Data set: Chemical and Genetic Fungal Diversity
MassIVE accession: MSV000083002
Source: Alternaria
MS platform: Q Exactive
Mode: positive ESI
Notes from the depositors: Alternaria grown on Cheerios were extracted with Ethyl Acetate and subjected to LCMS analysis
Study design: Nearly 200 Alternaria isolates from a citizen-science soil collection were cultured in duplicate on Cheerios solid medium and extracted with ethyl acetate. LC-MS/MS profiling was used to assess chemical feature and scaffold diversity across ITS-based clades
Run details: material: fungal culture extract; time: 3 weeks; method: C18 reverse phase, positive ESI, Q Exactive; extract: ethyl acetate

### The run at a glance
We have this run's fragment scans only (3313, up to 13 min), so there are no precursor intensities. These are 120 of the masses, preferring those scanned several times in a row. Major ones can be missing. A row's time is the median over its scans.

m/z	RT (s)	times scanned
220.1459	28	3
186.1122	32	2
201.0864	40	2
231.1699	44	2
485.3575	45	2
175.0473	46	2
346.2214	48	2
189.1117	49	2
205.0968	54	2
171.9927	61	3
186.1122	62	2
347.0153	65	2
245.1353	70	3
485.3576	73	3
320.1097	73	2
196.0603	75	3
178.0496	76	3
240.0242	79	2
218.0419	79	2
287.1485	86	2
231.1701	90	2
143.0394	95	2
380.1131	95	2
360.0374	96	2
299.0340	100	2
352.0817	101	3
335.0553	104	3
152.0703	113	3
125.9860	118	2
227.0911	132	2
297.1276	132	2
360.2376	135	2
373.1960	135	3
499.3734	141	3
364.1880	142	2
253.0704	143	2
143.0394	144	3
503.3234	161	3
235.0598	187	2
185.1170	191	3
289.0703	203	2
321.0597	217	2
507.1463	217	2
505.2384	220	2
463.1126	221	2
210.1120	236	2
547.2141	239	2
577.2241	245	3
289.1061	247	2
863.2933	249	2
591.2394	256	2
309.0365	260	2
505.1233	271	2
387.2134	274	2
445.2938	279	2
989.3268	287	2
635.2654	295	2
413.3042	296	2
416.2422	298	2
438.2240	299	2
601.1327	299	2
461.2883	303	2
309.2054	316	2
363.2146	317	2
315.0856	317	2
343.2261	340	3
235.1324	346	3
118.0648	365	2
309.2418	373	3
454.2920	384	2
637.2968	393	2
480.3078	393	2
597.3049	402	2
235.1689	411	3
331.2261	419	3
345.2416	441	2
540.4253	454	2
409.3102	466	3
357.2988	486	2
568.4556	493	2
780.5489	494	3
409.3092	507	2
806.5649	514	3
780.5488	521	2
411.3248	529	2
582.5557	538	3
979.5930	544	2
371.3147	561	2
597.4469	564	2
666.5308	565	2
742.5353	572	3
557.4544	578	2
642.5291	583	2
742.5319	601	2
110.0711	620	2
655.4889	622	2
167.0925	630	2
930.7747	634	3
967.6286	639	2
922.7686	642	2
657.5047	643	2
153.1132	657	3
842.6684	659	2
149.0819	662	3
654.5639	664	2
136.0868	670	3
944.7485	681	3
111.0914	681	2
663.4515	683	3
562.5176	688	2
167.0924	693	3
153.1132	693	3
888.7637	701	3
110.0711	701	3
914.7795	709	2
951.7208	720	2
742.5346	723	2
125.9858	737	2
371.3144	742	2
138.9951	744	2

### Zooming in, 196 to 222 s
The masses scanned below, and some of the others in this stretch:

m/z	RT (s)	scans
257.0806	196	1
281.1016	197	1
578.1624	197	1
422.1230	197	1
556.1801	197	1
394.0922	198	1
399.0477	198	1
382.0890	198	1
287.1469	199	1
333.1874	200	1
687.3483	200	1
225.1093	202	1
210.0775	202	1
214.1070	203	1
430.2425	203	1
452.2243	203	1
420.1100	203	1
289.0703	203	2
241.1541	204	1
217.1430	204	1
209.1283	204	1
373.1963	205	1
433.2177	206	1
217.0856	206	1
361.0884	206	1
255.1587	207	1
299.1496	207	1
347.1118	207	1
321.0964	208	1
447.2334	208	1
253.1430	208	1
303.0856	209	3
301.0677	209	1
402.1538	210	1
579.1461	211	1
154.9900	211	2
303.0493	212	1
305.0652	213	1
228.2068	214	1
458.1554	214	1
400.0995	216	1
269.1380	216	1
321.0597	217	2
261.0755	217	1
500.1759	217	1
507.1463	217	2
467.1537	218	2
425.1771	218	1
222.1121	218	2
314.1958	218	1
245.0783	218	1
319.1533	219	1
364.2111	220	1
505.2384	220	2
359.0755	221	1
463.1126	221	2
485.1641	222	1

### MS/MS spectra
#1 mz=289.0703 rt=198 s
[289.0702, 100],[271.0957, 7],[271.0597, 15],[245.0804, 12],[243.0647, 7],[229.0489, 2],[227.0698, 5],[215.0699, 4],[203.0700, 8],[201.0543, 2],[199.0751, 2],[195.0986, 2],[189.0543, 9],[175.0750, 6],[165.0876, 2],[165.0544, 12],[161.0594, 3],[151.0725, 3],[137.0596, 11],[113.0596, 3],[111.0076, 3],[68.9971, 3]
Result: C15H13O6+; most likely C15H12O6 as [M+H]+. No structure assigned.
Peak assignments: 289.0702: precursor; 271.0597: C15H11O5+ (loss of H2O); 245.0804: C14H13O4+ (loss of CO2); 243.0647: C14H11O4+ (loss of CH2O2); 229.0489: C13H9O4+ (loss of C2H4O2); 227.0698: C14H11O3+ (loss of CH2O3); 215.0699: C13H11O3+ (loss of C2H2O3); 203.0700: C12H11O3+ (loss of C3H2O3); 201.0543: C12H9O3+ (loss of C3H4O3); 199.0751: C13H11O2+ (loss of C2H2O4); 189.0543: C11H9O3+; 175.0750: C11H11O2+; 165.0544: C9H9O3+; 161.0594: C10H9O2+; 137.0596: C8H9O2+; 111.0076: C5H3O3+; 68.9971: C3HO2+

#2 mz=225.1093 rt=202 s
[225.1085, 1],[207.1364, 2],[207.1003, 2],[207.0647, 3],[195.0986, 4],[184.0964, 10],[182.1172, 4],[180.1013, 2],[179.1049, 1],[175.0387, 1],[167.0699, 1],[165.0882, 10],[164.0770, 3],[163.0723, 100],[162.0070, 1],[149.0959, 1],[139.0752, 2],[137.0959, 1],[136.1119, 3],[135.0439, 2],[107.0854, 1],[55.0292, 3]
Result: Tentative composition C10H18NaO4+. The call may need more than this one scan.
Peak assignments: 225.1085: precursor; 165.0882: C8H14NaO2+ (loss of C2H4O2); 163.0723: C8H12NaO2+ (loss of C2H6O2)

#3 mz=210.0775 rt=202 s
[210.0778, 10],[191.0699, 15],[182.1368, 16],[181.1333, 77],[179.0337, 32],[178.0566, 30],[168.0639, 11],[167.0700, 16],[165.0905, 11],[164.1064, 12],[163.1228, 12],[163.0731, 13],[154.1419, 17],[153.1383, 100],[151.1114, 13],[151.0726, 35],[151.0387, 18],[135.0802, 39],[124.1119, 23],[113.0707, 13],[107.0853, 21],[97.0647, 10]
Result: Small ions: 167.0700 C9H11O3+, 135.0802 C9H11O+, 107.0853 C8H11+, 97.0647 C6H9O+. Formula: undetermined. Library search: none.

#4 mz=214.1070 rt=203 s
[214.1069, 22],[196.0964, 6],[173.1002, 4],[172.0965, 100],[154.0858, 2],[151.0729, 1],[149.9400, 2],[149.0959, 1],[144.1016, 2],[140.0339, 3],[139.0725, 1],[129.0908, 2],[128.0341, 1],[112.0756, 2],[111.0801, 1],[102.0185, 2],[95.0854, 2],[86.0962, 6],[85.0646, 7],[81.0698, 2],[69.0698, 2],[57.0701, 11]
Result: C10H16NO4+; most likely C10H15NO4 as [M+H]+. No structure assigned.
Peak assignments: 214.1069: precursor; 196.0964: C10H14NO3+ (loss of H2O); 172.0965: C8H14NO3+ (loss of C2H2O); 86.0962: C5H12N+; 85.0646: C5H9O+; 57.0701: C4H9+

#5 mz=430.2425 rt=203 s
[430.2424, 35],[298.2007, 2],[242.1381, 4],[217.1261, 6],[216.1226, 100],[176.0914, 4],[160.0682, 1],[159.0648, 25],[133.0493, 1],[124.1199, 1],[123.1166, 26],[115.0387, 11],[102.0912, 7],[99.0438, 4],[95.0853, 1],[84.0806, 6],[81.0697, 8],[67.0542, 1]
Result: [M+H]+ of C21H35NO8, probably COC(=O)CCC(=O)OCCN1C(C)(C)CC(OC(=O)CCC(=O)OC)CC1(C)C. Class: Carboxylic acids and derivatives.
Peak assignments: 430.2424: precursor; 242.1381: C12H20NO4+; 216.1226: C10H18NO4+; 176.0914: C7H14NO4+; 159.0648: C7H11O4+ (piece *CCOC(=O)CCC(=O)OC); 123.1166: C9H15+; 115.0387: C5H7O3+ (piece *C(=O)CCC(=O)OC); 102.0912: C5H12NO+; 84.0806: C5H10N+ tetrahydropyridinium (piperidine type); 81.0697: C6H9+
Chance of each structure for C21H35NO8 [M+H]+: 0.78 COC(=O)CCC(=O)OCCN1C(C)(C)CC(OC(=O)CCC(=O)OC)CC1(C)C; 0.22 none of these

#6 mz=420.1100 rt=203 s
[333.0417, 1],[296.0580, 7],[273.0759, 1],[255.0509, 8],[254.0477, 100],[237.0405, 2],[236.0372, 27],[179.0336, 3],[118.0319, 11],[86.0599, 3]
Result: C20H22NO7S+; most likely C20H21NO7S as [M+H]+. No structure assigned.
Peak assignments: 296.0580: C13H14NO5S+; 254.0477: C11H12NO4S+; 236.0372: C11H10NO3S+; 118.0319: C4H8NOS+

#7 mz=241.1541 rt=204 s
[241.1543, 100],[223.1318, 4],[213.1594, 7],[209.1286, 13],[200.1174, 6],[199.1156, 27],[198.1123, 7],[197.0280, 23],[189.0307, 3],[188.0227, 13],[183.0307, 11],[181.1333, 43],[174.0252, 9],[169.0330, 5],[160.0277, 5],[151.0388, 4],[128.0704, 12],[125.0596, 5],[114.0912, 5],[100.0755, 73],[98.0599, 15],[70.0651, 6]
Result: C12H21N2O3+; most likely C12H20N2O3 as [M+H]+. No structure assigned.
Peak assignments: 241.1543: precursor; 213.1594: C11H21N2O2+ (loss of CO); 209.1286: C11H17N2O2+ (loss of CH4O); 198.1123: C10H16NO3+ (loss of C2H5N); 181.1333: C10H17N2O+ (loss of C2H4O2); 128.0704: C6H10NO2+; 125.0596: C7H9O2+; 114.0912: C6H12NO+; 100.0755: C5H10NO+; 98.0599: C5H8NO+; 70.0651: C4H8N+
Chance of each structure for C12H20N2O3 [M+H]+: 0.13 Gallaecimonamide B, COC12CCCN1C(=O)C(CC(C)C)NC2=O; 0.12 Methylcordysinin A, COC1CCC2C(=O)NC(CC(C)C)C(=O)N12; 0.75 none of these

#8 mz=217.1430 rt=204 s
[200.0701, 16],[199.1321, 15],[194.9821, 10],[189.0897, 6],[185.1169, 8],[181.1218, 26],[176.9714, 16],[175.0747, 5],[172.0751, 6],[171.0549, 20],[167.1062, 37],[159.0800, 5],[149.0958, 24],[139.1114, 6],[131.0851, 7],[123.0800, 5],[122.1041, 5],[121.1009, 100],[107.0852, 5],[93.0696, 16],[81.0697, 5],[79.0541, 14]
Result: C11H21O4+; most likely C11H20O4 as [M+H]+. No structure assigned.
Peak assignments: 199.1321: C11H19O3+ (loss of H2O); 185.1169: C10H17O3+ (loss of CH4O); 181.1218: C11H17O2+ (loss of 2 H2O); 167.1062: C10H15O2+; 149.0958: C10H13O+; 139.1114: C9H15O+ (loss of C2H6O3); 131.0851: C10H11+; 123.0800: C8H11O+; 107.0852: C8H11+; 93.0696: C7H9+; 81.0697: C6H9+; 79.0541: C6H7+

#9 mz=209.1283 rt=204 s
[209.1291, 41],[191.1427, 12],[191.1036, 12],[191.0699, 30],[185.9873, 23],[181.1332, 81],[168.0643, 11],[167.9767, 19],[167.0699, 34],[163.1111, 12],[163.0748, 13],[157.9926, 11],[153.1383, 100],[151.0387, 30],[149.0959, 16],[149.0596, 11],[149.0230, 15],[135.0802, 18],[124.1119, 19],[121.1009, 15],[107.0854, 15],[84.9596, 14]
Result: The ion is C11H17N2O2+.
Peak assignments: 209.1291: precursor; 181.1332: C10H17N2O+ (loss of CO); 163.0748: C10H11O2+ (loss of CH6N2); 153.1383: C9H17N2+ (loss of C2O2); 149.0959: C10H13O+ (loss of CH4N2O); 149.0596: C9H9O2+ (loss of C2H8N2); 135.0802: C9H11O+ (loss of C2H6N2O); 124.1119: C8H14N+ (loss of C3H3NO2); 107.0854: C8H11+

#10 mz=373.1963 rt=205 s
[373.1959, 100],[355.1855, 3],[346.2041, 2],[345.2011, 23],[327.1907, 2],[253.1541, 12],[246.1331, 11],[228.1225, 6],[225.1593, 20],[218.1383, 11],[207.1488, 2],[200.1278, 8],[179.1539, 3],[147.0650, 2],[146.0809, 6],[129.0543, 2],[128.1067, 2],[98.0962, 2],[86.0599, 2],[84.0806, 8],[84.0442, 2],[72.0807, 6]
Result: C17H29N2O7+; most likely C17H28N2O7 as [M+H]+. No structure assigned.
Peak assignments: 373.1959: precursor; 355.1855: C17H27N2O6+ (loss of H2O); 345.2011: C16H29N2O6+ (loss of CO); 327.1907: C16H27N2O5+ (loss of CH2O2); 253.1541: C13H21N2O3+; 246.1331: C11H20NO5+; 228.1225: C11H18NO4+; 225.1593: C12H21N2O2+; 218.1383: C10H20NO4+; 207.1488: C12H19N2O+; 200.1278: C10H18NO3+; 179.1539: C11H19N2+; 147.0650: C6H11O4+; 146.0809: C6H12NO3+; 129.0543: C6H9O3+; 128.1067: C7H14NO+; 98.0962: C6H12N+; 86.0599: C4H8NO+; 84.0806: C5H10N+; 84.0442: C4H6NO+; 72.0807: C4H10N+

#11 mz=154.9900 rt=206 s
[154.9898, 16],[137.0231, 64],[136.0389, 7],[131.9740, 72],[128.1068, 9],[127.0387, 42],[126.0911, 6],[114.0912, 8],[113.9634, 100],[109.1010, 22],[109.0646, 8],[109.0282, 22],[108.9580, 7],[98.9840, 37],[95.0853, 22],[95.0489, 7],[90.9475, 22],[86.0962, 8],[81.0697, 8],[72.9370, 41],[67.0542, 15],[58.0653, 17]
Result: Likely iron adduct ion: FeC4H7N2O+.

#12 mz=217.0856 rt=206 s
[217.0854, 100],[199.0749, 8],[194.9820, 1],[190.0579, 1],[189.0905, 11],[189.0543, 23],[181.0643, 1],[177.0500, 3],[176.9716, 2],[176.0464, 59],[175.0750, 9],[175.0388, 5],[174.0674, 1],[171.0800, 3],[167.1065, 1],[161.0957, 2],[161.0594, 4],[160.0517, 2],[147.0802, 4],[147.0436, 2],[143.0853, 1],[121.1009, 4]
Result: The ion is C13H13O3+.
Peak assignments: 217.0854: precursor; 199.0749: C13H11O2+ (loss of H2O); 189.0905: C12H13O2+ (loss of CO); 189.0543: C11H9O3+ (loss of C2H4); 176.0464: C10H8O3+•; 175.0750: C11H11O2+ (loss of C2H2O); 175.0388: C10H7O3+ (loss of C3H6); 171.0800: C12H11O+ (loss of CH2O2); 161.0594: C10H9O2+ (loss of C3H4O); 147.0802: C10H11O+ (loss of C3H2O2)

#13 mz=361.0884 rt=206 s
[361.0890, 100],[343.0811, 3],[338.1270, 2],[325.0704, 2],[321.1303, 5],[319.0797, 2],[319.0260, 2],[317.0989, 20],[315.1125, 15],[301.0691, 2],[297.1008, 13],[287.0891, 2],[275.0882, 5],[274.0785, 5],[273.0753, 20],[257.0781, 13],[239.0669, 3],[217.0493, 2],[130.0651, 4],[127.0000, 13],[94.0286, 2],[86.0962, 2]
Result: C16H18NaO8+; most likely C16H18O8 as [M+Na]+. No structure assigned.
Peak assignments: 361.0890: precursor; 319.0797: C16H15O7+; 317.0989: C15H18NaO6+ (loss of CO2); 301.0691: C16H13O6+; 287.0891: C14H16NaO5+ (loss of C2H2O3); 275.0882: C13H16NaO5+ (loss of C3H2O3); 273.0753: C15H13O5+; 257.0781: C13H14NaO4+; 239.0669: C13H12NaO3+; 217.0493: C12H9O4+; 127.0000: C3H4NaO4+

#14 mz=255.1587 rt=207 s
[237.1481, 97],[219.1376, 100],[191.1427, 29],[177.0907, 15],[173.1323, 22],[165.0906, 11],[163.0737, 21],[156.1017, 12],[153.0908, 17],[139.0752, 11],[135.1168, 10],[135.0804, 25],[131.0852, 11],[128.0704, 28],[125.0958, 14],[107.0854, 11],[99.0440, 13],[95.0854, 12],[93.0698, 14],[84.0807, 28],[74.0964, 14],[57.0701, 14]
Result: Precursor ion composition C14H23O4+; no structure assigned.
Peak assignments: 237.1481: C14H21O3+ (loss of H2O); 219.1376: C14H19O2+ (loss of 2 H2O); 191.1427: C13H19O+ (loss of CH2O2 + H2O); 177.0907: C11H13O2+; 173.1323: C13H17+; 165.0906: C10H13O2+ (loss of C4H10O2); 153.0908: C9H13O2+; 139.0752: C8H11O2+; 135.1168: C10H15+; 135.0804: C9H11O+; 131.0852: C10H11+; 125.0958: C8H13O+; 107.0854: C8H11+; 99.0440: C5H7O2+; 95.0854: C7H11+; 93.0698: C7H9+; 57.0701: C4H9+

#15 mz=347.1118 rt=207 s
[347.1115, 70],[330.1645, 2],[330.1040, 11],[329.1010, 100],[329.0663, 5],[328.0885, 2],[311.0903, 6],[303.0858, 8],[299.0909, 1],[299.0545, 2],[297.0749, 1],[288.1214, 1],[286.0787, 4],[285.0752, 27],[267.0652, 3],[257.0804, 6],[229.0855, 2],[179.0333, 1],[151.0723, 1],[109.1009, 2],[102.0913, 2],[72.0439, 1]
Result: C18H19O7+; most likely C18H18O7 as [M+H]+. No structure assigned.
Peak assignments: 347.1115: precursor; 329.1010: C18H17O6+ (loss of H2O); 311.0903: C18H15O5+ (loss of 2 H2O); 303.0858: C16H15O6+ (loss of C2H4O); 285.0752: C16H13O5+ (loss of C2H6O2); 257.0804: C15H13O4+ (loss of C3H6O3)

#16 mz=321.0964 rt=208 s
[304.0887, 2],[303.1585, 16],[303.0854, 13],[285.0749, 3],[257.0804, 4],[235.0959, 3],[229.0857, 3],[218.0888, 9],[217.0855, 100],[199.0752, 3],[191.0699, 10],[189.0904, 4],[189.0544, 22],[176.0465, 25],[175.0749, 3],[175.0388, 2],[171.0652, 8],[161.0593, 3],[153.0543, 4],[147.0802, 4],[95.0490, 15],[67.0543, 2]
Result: C16H17O7+; most likely C16H16O7 as [M+H]+. No structure assigned.
Peak assignments: 303.0854: C16H15O6+ (loss of H2O); 257.0804: C15H13O4+ (loss of CH2O2 + H2O); 217.0855: C13H13O3+; 191.0699: C11H11O3+; 189.0544: C11H9O3+; 176.0465: C10H8O3+•; 171.0652: C8H11O4+; 153.0543: C8H9O3+; 95.0490: C6H7O+

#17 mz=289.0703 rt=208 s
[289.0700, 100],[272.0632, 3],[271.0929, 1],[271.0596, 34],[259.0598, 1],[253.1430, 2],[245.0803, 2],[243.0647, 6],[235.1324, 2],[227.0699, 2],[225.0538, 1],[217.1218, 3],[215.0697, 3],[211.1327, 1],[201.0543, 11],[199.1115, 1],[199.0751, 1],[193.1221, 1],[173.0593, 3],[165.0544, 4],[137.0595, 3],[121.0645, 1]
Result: The ion is C15H13O6+.
Peak assignments: 289.0700: precursor; 271.0596: C15H11O5+ (loss of H2O); 245.0803: C14H13O4+ (loss of CO2); 243.0647: C14H11O4+ (loss of CH2O2); 227.0699: C14H11O3+ (loss of CH2O3); 215.0697: C13H11O3+ (loss of C2H2O3); 201.0543: C12H9O3+ (loss of C3H4O3); 199.0751: C13H11O2+ (loss of C2H2O4); 173.0593: C11H9O2+; 165.0544: C9H9O3+; 137.0595: C8H9O2+; 121.0645: C8H9O+

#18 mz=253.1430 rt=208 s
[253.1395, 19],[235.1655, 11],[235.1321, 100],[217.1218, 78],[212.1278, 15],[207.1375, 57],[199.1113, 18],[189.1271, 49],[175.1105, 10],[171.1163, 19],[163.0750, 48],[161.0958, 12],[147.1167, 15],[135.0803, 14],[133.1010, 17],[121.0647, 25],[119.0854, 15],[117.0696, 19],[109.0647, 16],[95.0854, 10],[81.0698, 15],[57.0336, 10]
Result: C14H21O4+; most likely C14H20O4 as [M+H]+. No structure assigned.
Peak assignments: 235.1321: C14H19O3+ (loss of H2O); 217.1218: C14H17O2+ (loss of 2 H2O); 207.1375: C13H19O2+ (loss of CH2O2); 199.1113: C14H15O+ (loss of 3 H2O); 189.1271: C13H17O+ (loss of CH2O2 + H2O); 175.1105: C12H15O+ (loss of C2H6O3); 171.1163: C13H15+; 163.0750: C10H11O2+ (loss of C4H10O2); 161.0958: C11H13O+ (loss of C3H8O3); 147.1167: C11H15+; 135.0803: C9H11O+; 133.1010: C10H13+; 121.0647: C8H9O+; 119.0854: C9H11+; 117.0696: C9H9+; 109.0647: C7H9O+; 95.0854: C7H11+; 81.0698: C6H9+; 57.0336: C3H5O+

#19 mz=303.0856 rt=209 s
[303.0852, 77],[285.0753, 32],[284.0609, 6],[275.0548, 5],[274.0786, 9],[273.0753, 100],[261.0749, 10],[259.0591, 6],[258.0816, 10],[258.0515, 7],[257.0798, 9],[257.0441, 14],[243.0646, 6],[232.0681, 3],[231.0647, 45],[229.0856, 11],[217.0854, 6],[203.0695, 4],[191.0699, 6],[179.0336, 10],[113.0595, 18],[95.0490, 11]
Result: The ion is C16H15O6+.
Peak assignments: 303.0852: precursor; 285.0753: C16H13O5+ (loss of H2O); 275.0548: C14H11O6+ (loss of C2H4); 273.0753: C15H13O5+ (loss of CH2O); 261.0749: C14H13O5+ (loss of C2H2O); 259.0591: C14H11O5+ (loss of C2H4O); 257.0798: C15H13O4+ (loss of CH2O2); 257.0441: C14H9O5+ (loss of C2H6O); 243.0646: C14H11O4+ (loss of C2H4O2); 231.0647: C13H11O4+ (loss of C3H4O2); 229.0856: C14H13O3+ (loss of C2H2O3); 217.0854: C13H13O3+ (loss of C3H2O3); 191.0699: C11H11O3+; 179.0336: C9H7O4+; 113.0595: C6H9O2+; 95.0490: C6H7O+

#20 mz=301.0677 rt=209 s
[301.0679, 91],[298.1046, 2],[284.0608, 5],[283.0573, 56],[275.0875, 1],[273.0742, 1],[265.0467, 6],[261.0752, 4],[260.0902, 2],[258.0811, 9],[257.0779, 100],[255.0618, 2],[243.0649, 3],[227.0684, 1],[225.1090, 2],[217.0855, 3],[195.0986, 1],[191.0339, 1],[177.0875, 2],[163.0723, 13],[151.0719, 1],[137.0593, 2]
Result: C14H14NaO6+; most likely C14H14O6 as [M+Na]+. No structure assigned.
Peak assignments: 301.0679: precursor; 283.0573: C14H12NaO5+ (loss of H2O); 257.0779: C13H14NaO4+ (loss of CO2)
Chance of each structure for C14H14O6 [M+Na]+: 0.12 Alternarienonic acid, COc1cc(O)c(C(=O)O)c(C2=C(C)CC(O)C2=O)c1; 0.03 COc1cc(O)c2c(c1)C(C(=O)O)=C(C)CC(O)C2=O; 0.85 none of these

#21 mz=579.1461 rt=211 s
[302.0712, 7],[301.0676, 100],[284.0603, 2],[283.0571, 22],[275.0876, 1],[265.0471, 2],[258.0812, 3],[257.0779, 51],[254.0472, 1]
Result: The ion is C28H28NaO12+.
Peak assignments: 301.0676: C14H14NaO6+; 283.0571: C14H12NaO5+; 257.0779: C13H14NaO4+

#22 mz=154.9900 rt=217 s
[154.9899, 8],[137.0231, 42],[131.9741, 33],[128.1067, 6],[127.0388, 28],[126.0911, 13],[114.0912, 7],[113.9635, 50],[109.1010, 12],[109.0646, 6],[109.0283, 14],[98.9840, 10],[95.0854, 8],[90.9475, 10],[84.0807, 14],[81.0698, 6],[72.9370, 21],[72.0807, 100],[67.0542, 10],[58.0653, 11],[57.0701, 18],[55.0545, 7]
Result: Likely iron adduct ion: FeC4H7N2O+.

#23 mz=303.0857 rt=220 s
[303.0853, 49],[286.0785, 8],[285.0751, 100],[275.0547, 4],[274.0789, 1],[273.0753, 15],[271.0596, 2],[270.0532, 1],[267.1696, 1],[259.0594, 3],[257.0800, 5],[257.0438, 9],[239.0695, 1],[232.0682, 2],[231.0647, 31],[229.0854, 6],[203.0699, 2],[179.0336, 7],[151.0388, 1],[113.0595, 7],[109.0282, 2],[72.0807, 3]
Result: The ion is C16H15O6+.
Peak assignments: 303.0853: precursor; 285.0751: C16H13O5+ (loss of H2O); 273.0753: C15H13O5+ (loss of CH2O); 257.0800: C15H13O4+ (loss of CH2O2); 257.0438: C14H9O5+ (loss of C2H6O); 231.0647: C13H11O4+ (loss of C3H4O2); 229.0854: C14H13O3+ (loss of C2H2O3); 179.0336: C9H7O4+; 113.0595: C6H9O2+

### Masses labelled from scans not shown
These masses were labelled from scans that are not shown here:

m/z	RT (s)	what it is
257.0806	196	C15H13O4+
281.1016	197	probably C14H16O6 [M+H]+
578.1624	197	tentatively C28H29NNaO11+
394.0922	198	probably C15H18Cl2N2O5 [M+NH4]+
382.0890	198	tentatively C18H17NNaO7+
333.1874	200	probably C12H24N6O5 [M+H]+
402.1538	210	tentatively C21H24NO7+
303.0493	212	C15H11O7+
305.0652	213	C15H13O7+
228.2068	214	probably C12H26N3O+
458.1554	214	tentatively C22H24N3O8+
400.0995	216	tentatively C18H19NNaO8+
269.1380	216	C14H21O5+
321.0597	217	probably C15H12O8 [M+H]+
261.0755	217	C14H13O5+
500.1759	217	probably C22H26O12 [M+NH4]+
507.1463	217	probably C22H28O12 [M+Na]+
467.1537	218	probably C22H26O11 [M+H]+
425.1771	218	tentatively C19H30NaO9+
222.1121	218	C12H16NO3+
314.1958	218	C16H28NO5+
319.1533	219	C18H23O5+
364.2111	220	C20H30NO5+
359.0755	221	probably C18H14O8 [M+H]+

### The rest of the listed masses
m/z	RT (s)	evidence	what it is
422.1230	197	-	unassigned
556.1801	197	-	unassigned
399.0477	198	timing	probably [M+Na]+ of the molecule that gives 394.0922 (C15H18Cl2N2O5)
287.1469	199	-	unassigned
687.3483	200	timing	probably [2M+Na]+ of the molecule that gives 333.1874 (C12H24N6O5)
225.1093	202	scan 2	tentatively C10H18NaO4+
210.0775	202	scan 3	unassigned
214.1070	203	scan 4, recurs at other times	probably C10H15NO4 [M+H]+ (perhaps background, or a peak's tail)
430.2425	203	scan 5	likely COC(=O)CCC(=O)OCCN1C(C)(C)CC(OC(=O)CCC(=O)OC)CC1(C)C, C21H35NO8 [M+H]+, usually a lab contaminant
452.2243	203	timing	probably [M+Na]+ of the molecule that gives 430.2425 (C21H35NO8), usually a lab contaminant
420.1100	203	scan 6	probably C20H21NO7S [M+H]+
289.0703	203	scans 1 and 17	probably C15H12O6 [M+H]+
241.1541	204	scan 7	probably C12H20N2O3 [M+H]+
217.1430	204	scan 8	probably C11H20O4 [M+H]+
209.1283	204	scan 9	C11H17N2O2+
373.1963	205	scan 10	probably C17H28N2O7 [M+H]+
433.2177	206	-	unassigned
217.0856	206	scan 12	C13H13O3+
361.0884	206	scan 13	probably C16H18O8 [M+Na]+
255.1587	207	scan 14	C14H23O4+
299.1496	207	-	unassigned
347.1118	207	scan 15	probably C18H18O7 [M+H]+
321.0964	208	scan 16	probably C16H16O7 [M+H]+
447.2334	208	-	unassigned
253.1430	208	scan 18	probably C14H20O4 [M+H]+
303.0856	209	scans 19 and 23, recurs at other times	C16H15O6+ (perhaps background, or a peak's tail)
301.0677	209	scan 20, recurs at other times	probably C14H14O6 [M+Na]+ (perhaps background, or a peak's tail)
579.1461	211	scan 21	C28H28NaO12+
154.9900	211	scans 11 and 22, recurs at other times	probably an iron adduct ion (perhaps background, or a peak's tail)
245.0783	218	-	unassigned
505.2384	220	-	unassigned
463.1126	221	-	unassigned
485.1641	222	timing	probably [M+H]+ of the molecule that gives 507.1463 (C22H28O12)

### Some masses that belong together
- At 198 s, 2 masses probably come from one molecule, C15H18Cl2N2O5: 394.0922 [M+NH4]+ and 399.0477 [M+Na]+.
- At 200 s, 2 masses probably come from one molecule, C12H24N6O5: 333.1874 [M+H]+ and 687.3483 [2M+Na]+.
- At 203 s, 2 masses probably come from one molecule, likely COC(=O)CCC(=O)OCCN1C(C)(C)CC(OC(=O)CCC(=O)OC)CC1(C)C (C21H35NO8), usually a lab contaminant: 430.2425 [M+H]+ and 452.2243 [M+Na]+.
- At 217 s, 2 masses probably come from one molecule, C22H28O12: 507.1463 [M+Na]+ and 485.1641 [M+H]+.